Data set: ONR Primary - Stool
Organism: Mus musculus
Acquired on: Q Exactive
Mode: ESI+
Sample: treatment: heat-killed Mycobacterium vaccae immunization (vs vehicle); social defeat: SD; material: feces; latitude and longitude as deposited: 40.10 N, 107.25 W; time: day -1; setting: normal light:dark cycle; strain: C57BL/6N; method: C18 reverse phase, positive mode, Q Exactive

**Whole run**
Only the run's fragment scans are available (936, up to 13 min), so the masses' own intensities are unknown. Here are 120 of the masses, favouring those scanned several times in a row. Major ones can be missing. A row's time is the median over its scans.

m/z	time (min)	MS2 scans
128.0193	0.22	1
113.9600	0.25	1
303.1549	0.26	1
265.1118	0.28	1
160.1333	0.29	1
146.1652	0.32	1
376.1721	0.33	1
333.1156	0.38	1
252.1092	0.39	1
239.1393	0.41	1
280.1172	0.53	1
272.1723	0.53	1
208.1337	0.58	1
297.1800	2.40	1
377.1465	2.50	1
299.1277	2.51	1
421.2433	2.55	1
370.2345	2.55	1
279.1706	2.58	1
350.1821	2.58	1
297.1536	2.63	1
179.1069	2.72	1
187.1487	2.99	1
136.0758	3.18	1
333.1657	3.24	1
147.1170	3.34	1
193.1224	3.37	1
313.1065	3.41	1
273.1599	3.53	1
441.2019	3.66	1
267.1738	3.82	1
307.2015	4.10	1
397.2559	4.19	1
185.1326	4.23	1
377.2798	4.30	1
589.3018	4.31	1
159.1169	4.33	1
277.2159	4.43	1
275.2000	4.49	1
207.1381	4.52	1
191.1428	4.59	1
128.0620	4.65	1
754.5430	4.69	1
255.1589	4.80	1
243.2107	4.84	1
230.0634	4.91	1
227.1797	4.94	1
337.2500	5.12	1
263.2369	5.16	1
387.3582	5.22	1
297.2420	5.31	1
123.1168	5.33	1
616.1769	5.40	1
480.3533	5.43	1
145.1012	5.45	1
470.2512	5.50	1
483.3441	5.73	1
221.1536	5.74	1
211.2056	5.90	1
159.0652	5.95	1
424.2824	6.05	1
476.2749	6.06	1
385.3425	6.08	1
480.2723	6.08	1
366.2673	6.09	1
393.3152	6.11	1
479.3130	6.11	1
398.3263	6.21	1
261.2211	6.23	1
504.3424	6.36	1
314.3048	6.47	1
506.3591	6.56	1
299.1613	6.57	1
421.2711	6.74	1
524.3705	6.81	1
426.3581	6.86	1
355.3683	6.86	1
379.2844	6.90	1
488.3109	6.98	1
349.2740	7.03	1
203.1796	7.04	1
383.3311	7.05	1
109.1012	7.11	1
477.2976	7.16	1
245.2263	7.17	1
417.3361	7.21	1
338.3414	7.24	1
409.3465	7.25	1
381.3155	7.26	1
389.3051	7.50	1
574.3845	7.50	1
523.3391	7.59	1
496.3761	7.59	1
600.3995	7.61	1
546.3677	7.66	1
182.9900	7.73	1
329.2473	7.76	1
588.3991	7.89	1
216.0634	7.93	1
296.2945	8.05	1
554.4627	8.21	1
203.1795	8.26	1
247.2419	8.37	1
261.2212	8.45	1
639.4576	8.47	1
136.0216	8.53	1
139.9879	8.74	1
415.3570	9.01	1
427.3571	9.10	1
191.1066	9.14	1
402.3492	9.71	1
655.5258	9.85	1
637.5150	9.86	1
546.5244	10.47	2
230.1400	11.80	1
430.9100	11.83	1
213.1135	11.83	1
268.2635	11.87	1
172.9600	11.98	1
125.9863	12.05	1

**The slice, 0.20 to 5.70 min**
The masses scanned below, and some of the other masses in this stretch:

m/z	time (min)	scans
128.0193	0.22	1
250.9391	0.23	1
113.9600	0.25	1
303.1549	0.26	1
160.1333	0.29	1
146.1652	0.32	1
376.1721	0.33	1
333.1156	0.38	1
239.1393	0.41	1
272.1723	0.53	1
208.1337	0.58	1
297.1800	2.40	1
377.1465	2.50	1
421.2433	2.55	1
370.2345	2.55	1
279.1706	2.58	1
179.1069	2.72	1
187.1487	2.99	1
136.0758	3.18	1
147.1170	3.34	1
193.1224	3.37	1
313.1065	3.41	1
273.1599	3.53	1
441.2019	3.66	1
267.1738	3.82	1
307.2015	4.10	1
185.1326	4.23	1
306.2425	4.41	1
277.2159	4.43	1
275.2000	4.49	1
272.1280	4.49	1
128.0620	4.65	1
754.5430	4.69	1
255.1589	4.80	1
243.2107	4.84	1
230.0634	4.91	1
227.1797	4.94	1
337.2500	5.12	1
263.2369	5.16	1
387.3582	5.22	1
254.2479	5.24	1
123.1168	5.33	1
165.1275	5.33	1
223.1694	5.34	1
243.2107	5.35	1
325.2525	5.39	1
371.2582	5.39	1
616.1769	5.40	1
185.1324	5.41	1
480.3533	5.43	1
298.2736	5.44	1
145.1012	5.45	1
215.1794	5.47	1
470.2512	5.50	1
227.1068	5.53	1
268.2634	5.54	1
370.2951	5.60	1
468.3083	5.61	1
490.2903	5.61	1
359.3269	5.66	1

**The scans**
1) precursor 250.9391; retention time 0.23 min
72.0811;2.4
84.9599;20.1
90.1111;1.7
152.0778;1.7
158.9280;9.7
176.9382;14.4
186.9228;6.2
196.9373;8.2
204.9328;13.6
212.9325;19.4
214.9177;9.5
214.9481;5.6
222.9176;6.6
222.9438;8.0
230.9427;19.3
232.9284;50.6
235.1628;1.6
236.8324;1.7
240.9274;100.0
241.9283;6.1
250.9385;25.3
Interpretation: Likely inorganic or metal-containing ion.

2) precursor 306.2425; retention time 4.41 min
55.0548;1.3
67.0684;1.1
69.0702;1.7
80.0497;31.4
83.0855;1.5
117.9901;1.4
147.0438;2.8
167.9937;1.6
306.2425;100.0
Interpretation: Tentative composition C19H32NO2+.
Peak assignments: 306.2425 = C19H32NO2+ (precursor); 147.0438 = C9H7O2+; 83.0855 = C6H11+; 80.0497 = C5H6N+; 69.0702 = C5H9+; 55.0548 = C4H7+

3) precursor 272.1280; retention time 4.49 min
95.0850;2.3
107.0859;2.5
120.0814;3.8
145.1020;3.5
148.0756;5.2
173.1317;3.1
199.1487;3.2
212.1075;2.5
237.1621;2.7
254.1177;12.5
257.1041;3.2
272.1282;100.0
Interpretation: Ion formula C16H18NO3+; adduct and structure open.
Peak assignments: 272.1282 = C16H18NO3+ (precursor); 257.1041 = C15H15NO3+•; 254.1177 = C16H16NO2+ (loss of H2O); 212.1075 = C14H14NO+ (loss of C2H4O2); 173.1317 = C13H17+ (loss of C3HNO3); 148.0756 = C9H10NO+; 145.1020 = C11H13+; 120.0814 = C8H10N+; 107.0859 = C8H11+; 95.0850 = C7H11+

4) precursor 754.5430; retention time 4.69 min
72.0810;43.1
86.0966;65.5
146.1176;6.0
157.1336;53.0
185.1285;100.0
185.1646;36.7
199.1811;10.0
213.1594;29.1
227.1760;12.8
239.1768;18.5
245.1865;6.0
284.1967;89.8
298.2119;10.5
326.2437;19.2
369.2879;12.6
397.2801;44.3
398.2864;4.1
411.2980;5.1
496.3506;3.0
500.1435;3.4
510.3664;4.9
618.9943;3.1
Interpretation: Ion C38H72N7O8+, likely [M+H]+ of C38H71N7O8; structure open.
Peak assignments: 510.3664 = C26H48N5O5+; 411.2980 = C21H39N4O4+; 326.2437 = C17H32N3O3+; 298.2119 = C15H28N3O3+; 284.1967 = C14H26N3O3+; 245.1865 = C12H25N2O3+; 227.1760 = C12H23N2O2+; 213.1594 = C11H21N2O2+; 199.1811 = C11H23N2O+; 185.1646 = C10H21N2O+; 185.1285 = C9H17N2O2+; 157.1336 = C8H17N2O+; 146.1176 = C7H16NO2+; 86.0966 = C5H12N+; 72.0810 = C4H10N+

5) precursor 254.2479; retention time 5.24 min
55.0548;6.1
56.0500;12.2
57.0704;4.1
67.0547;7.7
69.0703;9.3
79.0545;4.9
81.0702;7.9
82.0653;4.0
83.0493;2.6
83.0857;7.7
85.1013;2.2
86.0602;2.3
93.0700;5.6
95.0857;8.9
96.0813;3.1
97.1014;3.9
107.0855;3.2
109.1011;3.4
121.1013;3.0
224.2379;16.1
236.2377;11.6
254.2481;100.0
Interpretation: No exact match. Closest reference: SPB 18:1;O2 ([M+H-H2O]+ 282.2791), shifted by -28.0313 (-C2H4). Ion formula C16H32NO+. The link is tentative.
Peak assignments: 254.2481 = C16H32NO+ (precursor); 236.2377 = C16H30N+ (loss of H2O); 224.2379 = C15H30N+ (loss of CH2O); 121.1013 = C9H13+; 109.1011 = C8H13+; 107.0855 = C8H11+; 97.1014 = C7H13+; 96.0813 = C6H10N+; 95.0857 = C7H11+; 93.0700 = C7H9+; 86.0602 = C4H8NO+; 85.1013 = C6H13+; 83.0857 = C6H11+; 83.0493 = C5H7O+; 82.0653 = C5H8N+; 81.0702 = C6H9+; 79.0545 = C6H7+; 69.0703 = C5H9+; 67.0547 = C5H7+; 57.0704 = C4H9+; 56.0500 = C3H6N+; 55.0548 = C4H7+

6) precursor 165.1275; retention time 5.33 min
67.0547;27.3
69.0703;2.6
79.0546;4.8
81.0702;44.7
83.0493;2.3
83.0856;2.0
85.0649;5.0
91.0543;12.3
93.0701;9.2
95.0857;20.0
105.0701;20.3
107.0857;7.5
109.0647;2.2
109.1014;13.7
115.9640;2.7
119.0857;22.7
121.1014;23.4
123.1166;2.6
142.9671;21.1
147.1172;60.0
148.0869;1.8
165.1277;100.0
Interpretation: Ion formula C11H17O+; adduct and structure open. Class: Organooxygen compounds.
Peak assignments: 165.1277 = C11H17O+ (precursor); 147.1172 = C11H15+ (loss of H2O); 123.1166 = C9H15+ (loss of C2H2O); 121.1014 = C9H13+ (loss of C2H4O); 119.0857 = C9H11+ (loss of C2H6O); 109.1014 = C8H13+ (loss of C3H4O); 107.0857 = C8H11+ (loss of C3H6O); 105.0701 = C8H9+ (loss of C3H8O); 95.0857 = C7H11+ (loss of C4H6O); 93.0701 = C7H9+ (loss of C4H8O); 91.0543 = C7H7+ (loss of C4H10O); 85.0649 = C5H9O+ (loss of C6H8); 81.0702 = C6H9+ (loss of C5H8O); 79.0546 = C6H7+ (loss of C5H10O); 69.0703 = C5H9+ (loss of C6H8O); 67.0547 = C5H7+ (loss of C6H10O)

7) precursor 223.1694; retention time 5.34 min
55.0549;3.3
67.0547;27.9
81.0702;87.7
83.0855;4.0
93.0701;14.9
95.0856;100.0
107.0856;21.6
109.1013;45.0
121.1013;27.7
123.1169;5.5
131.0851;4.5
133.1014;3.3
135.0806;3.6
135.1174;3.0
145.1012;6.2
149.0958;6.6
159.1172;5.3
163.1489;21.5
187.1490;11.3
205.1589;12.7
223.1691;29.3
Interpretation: Ion formula C14H23O2+; adduct and structure open.
Peak assignments: 223.1691 = C14H23O2+ (precursor); 205.1589 = C14H21O+ (loss of H2O); 187.1490 = C14H19+ (loss of 2 H2O); 163.1489 = C12H19+ (loss of C2H4O2); 159.1172 = C12H15+; 149.0958 = C10H13O+ (loss of C4H10O); 145.1012 = C11H13+; 123.1169 = C9H15+; 121.1013 = C9H13+; 109.1013 = C8H13+; 107.0856 = C8H11+; 95.0856 = C7H11+; 93.0701 = C7H9+; 81.0702 = C6H9+; 67.0547 = C5H7+

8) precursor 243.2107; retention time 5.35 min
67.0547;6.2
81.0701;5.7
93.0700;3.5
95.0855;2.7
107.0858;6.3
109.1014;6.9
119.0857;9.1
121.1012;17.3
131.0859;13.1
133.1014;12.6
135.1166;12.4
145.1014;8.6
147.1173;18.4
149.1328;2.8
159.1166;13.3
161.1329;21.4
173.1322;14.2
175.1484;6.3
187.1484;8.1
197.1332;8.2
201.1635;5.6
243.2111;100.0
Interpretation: Ion formula C18H27+; adduct and structure open.
Peak assignments: 243.2111 = C18H27+ (precursor); 201.1635 = C15H21+ (loss of C3H6); 187.1484 = C14H19+ (loss of C4H8); 175.1484 = C13H19+ (loss of C5H8); 173.1322 = C13H17+ (loss of C5H10); 161.1329 = C12H17+ (loss of C6H10); 159.1166 = C12H15+ (loss of C6H12); 149.1328 = C11H17+ (loss of C7H10); 147.1173 = C11H15+ (loss of C7H12); 145.1014 = C11H13+ (loss of C7H14); 135.1166 = C10H15+; 133.1014 = C10H13+; 131.0859 = C10H11+; 121.1012 = C9H13+; 119.0857 = C9H11+; 109.1014 = C8H13+; 107.0858 = C8H11+; 95.0855 = C7H11+; 93.0700 = C7H9+; 81.0701 = C6H9+; 67.0547 = C5H7+

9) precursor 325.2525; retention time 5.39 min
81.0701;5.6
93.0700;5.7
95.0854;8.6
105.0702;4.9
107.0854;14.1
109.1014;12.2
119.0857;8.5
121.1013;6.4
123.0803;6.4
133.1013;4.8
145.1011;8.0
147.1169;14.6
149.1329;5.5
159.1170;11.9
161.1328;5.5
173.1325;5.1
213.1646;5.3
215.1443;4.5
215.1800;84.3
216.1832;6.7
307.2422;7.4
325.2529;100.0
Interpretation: Ion formula C23H33O+; adduct and structure open.
Peak assignments: 325.2529 = C23H33O+ (precursor); 307.2422 = C23H31+ (loss of H2O); 215.1800 = C16H23+; 213.1646 = C16H21+; 173.1325 = C13H17+; 161.1328 = C12H17+; 159.1170 = C12H15+; 149.1329 = C11H17+; 147.1169 = C11H15+; 145.1011 = C11H13+; 133.1013 = C10H13+; 123.0803 = C8H11O+; 121.1013 = C9H13+; 119.0857 = C9H11+; 109.1014 = C8H13+; 107.0854 = C8H11+; 105.0702 = C8H9+; 95.0854 = C7H11+; 93.0700 = C7H9+; 81.0701 = C6H9+

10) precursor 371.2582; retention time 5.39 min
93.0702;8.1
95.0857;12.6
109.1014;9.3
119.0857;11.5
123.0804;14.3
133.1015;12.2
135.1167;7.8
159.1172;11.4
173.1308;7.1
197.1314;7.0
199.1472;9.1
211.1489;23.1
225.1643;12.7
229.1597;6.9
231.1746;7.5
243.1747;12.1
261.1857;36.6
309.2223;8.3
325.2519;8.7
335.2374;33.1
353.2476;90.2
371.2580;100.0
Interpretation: Ion formula C24H35O3+; adduct and structure open. Class: Steroids and steroid derivatives.
Peak assignments: 371.2580 = C24H35O3+ (precursor); 353.2476 = C24H33O2+ (loss of H2O); 335.2374 = C24H31O+ (loss of 2 H2O); 325.2519 = C23H33O+ (loss of CH2O2); 309.2223 = C22H29O+ (loss of C2H6O2); 261.1857 = C17H25O2+; 243.1747 = C17H23O+; 231.1746 = C16H23O+; 229.1597 = C16H21O+; 225.1643 = C17H21+; 211.1489 = C16H19+; 159.1172 = C12H15+; 135.1167 = C10H15+; 133.1015 = C10H13+; 123.0804 = C8H11O+; 119.0857 = C9H11+; 109.1014 = C8H13+; 95.0857 = C7H11+; 93.0702 = C7H9+

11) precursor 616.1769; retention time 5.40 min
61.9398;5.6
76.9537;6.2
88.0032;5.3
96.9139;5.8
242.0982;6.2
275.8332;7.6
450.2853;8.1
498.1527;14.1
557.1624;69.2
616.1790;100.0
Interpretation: Ranked ion formulas (unconfirmed): C28H30N3O13+ 0.14. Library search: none.

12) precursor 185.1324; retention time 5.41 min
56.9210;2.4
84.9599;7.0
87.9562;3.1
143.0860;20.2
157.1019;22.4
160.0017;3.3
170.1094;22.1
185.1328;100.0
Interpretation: Ion formula C14H17+; adduct and structure open.
Peak assignments: 185.1328 = C14H17+ (precursor); 170.1094 = C13H14+•; 157.1019 = C12H13+ (loss of C2H4); 143.0860 = C11H11+ (loss of C3H6)

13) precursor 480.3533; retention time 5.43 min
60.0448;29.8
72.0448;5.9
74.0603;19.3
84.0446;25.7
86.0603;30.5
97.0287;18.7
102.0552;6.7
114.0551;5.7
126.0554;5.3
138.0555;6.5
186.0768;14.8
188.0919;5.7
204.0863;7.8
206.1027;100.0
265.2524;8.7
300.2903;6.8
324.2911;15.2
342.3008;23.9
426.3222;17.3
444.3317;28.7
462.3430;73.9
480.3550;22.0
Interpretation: Ion formula C24H50NO8+; adduct and structure open.
Peak assignments: 480.3550 = C24H50NO8+ (precursor); 462.3430 = C24H48NO7+ (loss of H2O); 444.3317 = C24H46NO6+ (loss of 2 H2O); 426.3222 = C24H44NO5+ (loss of 3 H2O); 342.3008 = C20H40NO3+; 300.2903 = C18H38NO2+; 206.1027 = C8H16NO5+; 204.0863 = C8H14NO5+; 188.0919 = C8H14NO4+; 186.0768 = C8H12NO4+; 138.0555 = C7H8NO2+; 126.0554 = C6H8NO2+; 114.0551 = C5H8NO2+; 102.0552 = C4H8NO2+; 97.0287 = C5H5O2+; 86.0603 = C4H8NO+; 84.0446 = C4H6NO+; 74.0603 = C3H8NO+; 72.0448 = C3H6NO+; 60.0448 = C2H6NO+

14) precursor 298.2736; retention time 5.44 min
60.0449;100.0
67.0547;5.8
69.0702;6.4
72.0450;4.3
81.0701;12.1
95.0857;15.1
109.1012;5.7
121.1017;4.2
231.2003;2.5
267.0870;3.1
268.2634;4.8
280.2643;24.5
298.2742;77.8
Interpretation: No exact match. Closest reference: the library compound, CCCCCCCCCCCCCCCC(=O)NCC(C)O ([M+H]+ 314.3054), shifted by -16.0313 (-CH4). Likely C18H35NO2, observed as [M+H]+. Treat the relationship as a lead only.
Peak assignments: 298.2742 = C18H36NO2+ (precursor); 280.2643 = C18H34NO+ (loss of H2O); 109.1012 = C8H13+; 95.0857 = C7H11+; 81.0701 = C6H9+; 69.0702 = C5H9+; 67.0547 = C5H7+; 60.0449 = C2H6NO+

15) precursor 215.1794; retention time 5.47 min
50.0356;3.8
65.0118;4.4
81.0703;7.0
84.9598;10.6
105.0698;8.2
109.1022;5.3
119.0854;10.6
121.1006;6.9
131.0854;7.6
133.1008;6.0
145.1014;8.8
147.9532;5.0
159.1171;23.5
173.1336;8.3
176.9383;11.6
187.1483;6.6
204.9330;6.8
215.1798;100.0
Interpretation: Ion formula C16H23+; adduct and structure open.
Peak assignments: 215.1798 = C16H23+ (precursor); 187.1483 = C14H19+ (loss of C2H4); 173.1336 = C13H17+ (loss of C3H6); 159.1171 = C12H15+ (loss of C4H8); 145.1014 = C11H13+ (loss of C5H10); 133.1008 = C10H13+ (loss of C6H10); 131.0854 = C10H11+ (loss of C6H12); 121.1006 = C9H13+ (loss of C7H10); 119.0854 = C9H11+ (loss of C7H12); 109.1022 = C8H13+; 105.0698 = C8H9+; 81.0703 = C6H9+

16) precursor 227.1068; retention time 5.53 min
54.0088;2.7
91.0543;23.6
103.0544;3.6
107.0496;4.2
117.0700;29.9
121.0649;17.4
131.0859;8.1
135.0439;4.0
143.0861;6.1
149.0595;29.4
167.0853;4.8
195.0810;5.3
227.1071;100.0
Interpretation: Ion formula C15H15O2+; adduct and structure open.
Peak assignments: 227.1071 = C15H15O2+ (precursor); 195.0810 = C14H11O+ (loss of CH4O); 167.0853 = C13H11+ (loss of C2H4O2); 149.0595 = C9H9O2+ (loss of C6H6); 143.0861 = C11H11+ (loss of C4H4O2); 135.0439 = C8H7O2+ (loss of C7H8); 131.0859 = C10H11+ (loss of C5H4O2); 121.0649 = C8H9O+; 117.0700 = C9H9+; 107.0496 = C7H7O+; 103.0544 = C8H7+; 91.0543 = C7H7+

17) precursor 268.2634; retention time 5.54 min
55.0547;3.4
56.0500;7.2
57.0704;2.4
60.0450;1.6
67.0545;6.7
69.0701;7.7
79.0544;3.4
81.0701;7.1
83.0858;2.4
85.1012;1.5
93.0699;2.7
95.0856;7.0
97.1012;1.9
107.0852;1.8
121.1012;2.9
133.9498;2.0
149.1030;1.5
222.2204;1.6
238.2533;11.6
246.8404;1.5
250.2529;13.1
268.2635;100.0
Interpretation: Ion formula C17H34NO+; adduct and structure open.
Peak assignments: 268.2635 = C17H34NO+ (precursor); 250.2529 = C17H32N+ (loss of H2O); 238.2533 = C16H32N+ (loss of CH2O); 121.1012 = C9H13+; 107.0852 = C8H11+; 97.1012 = C7H13+; 95.0856 = C7H11+; 93.0699 = C7H9+; 85.1012 = C6H13+; 83.0858 = C6H11+; 81.0701 = C6H9+; 79.0544 = C6H7+; 69.0701 = C5H9+; 67.0545 = C5H7+; 60.0450 = C2H6NO+; 57.0704 = C4H9+; 56.0500 = C3H6N+; 55.0547 = C4H7+

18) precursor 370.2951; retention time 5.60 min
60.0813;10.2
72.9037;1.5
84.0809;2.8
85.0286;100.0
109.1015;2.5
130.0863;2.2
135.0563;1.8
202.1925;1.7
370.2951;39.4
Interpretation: Ion formula C21H40NO4+; adduct and structure open. Class: Fatty Acyls.
Peak assignments: 370.2951 = C21H40NO4+ (precursor); 85.0286 = C4H5O2+; 60.0813 = C3H10N+

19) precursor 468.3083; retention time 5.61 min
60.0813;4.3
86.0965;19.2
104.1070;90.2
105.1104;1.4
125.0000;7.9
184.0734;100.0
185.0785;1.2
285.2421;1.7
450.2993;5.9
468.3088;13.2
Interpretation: Fragments are those of a lysophosphatidylcholine. Mass fits LPC 14:0, C22H46NO7P, as [M+H]+. Branching and the place of the chain on the backbone are not determined.
Peak assignments: 468.3088 = C22H47NO7P+ (precursor); 450.2993 = C22H45NO6P+ (loss of H2O); 184.0734 = C5H15NO4P+; 125.0000 = C2H6O4P+; 104.1070 = C5H14NO+; 86.0965 = C5H12N+; 60.0813 = C3H10N+

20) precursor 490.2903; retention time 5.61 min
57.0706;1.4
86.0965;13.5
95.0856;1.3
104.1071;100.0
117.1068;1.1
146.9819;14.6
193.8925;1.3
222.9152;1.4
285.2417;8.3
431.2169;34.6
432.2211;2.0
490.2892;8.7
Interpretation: Appears at about the same time as scan 19, and the two masses fit one molecule, C22H46NO7P, as [M+H]+ there and [M+Na]+ here. Lipid LPC 14:0 (C22H46NO7P, [M+Na]+), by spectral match.
Peak assignments: 490.2892 = C22H46NNaO7P+ (precursor); 431.2169 = C19H37NaO7P+ (loss of C3H9N); 285.2417 = C17H33O3+; 146.9819 = C2H5NaO4P+; 104.1071 = C5H14NO+; 86.0965 = C5H12N+

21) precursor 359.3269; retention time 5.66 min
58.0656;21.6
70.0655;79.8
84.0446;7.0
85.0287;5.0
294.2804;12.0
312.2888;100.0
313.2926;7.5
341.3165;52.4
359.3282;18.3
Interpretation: Ion C20H43N2O3+, likely [M+H]+ of C20H42N2O3; structure open.
Peak assignments: 359.3282 = C20H43N2O3+ (precursor); 341.3165 = C20H41N2O2+ (loss of H2O); 294.2804 = C19H36NO+; 85.0287 = C4H5O2+; 84.0446 = C4H6NO+; 70.0655 = C4H8N+; 58.0656 = C3H8N+

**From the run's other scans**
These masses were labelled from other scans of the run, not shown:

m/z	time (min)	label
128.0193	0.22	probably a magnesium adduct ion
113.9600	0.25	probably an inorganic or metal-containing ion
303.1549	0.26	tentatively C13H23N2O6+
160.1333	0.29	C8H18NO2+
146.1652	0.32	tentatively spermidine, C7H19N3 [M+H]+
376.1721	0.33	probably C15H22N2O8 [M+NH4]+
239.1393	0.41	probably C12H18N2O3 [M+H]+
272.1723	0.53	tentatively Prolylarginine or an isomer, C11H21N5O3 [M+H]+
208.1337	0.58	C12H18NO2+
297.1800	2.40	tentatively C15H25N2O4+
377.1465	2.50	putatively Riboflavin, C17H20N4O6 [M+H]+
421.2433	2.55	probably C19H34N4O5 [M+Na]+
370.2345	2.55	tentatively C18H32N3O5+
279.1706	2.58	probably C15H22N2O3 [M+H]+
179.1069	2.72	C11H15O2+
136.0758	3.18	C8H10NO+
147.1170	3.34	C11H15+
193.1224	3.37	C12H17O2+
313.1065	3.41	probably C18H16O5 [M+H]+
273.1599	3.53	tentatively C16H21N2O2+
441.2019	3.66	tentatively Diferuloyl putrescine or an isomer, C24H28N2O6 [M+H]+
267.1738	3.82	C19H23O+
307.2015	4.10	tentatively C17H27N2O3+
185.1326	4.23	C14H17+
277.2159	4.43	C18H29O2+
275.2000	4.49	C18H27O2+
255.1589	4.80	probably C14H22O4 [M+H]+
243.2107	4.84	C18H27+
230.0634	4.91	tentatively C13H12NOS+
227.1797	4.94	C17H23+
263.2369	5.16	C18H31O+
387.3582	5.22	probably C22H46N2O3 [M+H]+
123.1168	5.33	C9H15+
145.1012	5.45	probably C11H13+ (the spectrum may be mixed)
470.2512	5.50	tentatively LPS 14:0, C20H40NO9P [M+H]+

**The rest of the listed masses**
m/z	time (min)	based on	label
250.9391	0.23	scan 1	probably an inorganic or metal-containing ion
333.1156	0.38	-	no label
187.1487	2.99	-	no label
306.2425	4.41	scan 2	tentatively C19H32NO2+
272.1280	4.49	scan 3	C16H18NO3+
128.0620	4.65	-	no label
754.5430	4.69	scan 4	probably C38H71N7O8 [M+H]+
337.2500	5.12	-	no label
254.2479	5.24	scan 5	C16H32NO+
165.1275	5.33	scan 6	C11H17O+
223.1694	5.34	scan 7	C14H23O2+
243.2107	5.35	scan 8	C18H27+
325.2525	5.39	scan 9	C23H33O+
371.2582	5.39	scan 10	C24H35O3+
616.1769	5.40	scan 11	no label
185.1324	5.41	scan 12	C14H17+
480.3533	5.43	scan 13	C24H50NO8+
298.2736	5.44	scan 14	probably C18H35NO2 [M+H]+
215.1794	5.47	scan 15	C16H23+
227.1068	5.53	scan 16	C15H15O2+
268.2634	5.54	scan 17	C17H34NO+
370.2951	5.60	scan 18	C21H40NO4+
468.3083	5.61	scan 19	LPC 14:0, C22H46NO7P [M+H]+
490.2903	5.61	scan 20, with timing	probably [M+Na]+ of the molecule that gives 468.3083 (LPC 14:0)
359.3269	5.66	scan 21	probably C20H42N2O3 [M+H]+

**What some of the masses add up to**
- At 5.61 min, 2 masses probably come from one molecule, LPC 14:0 (C22H46NO7P): 468.3083 [M+H]+ and 490.2903 [M+Na]+.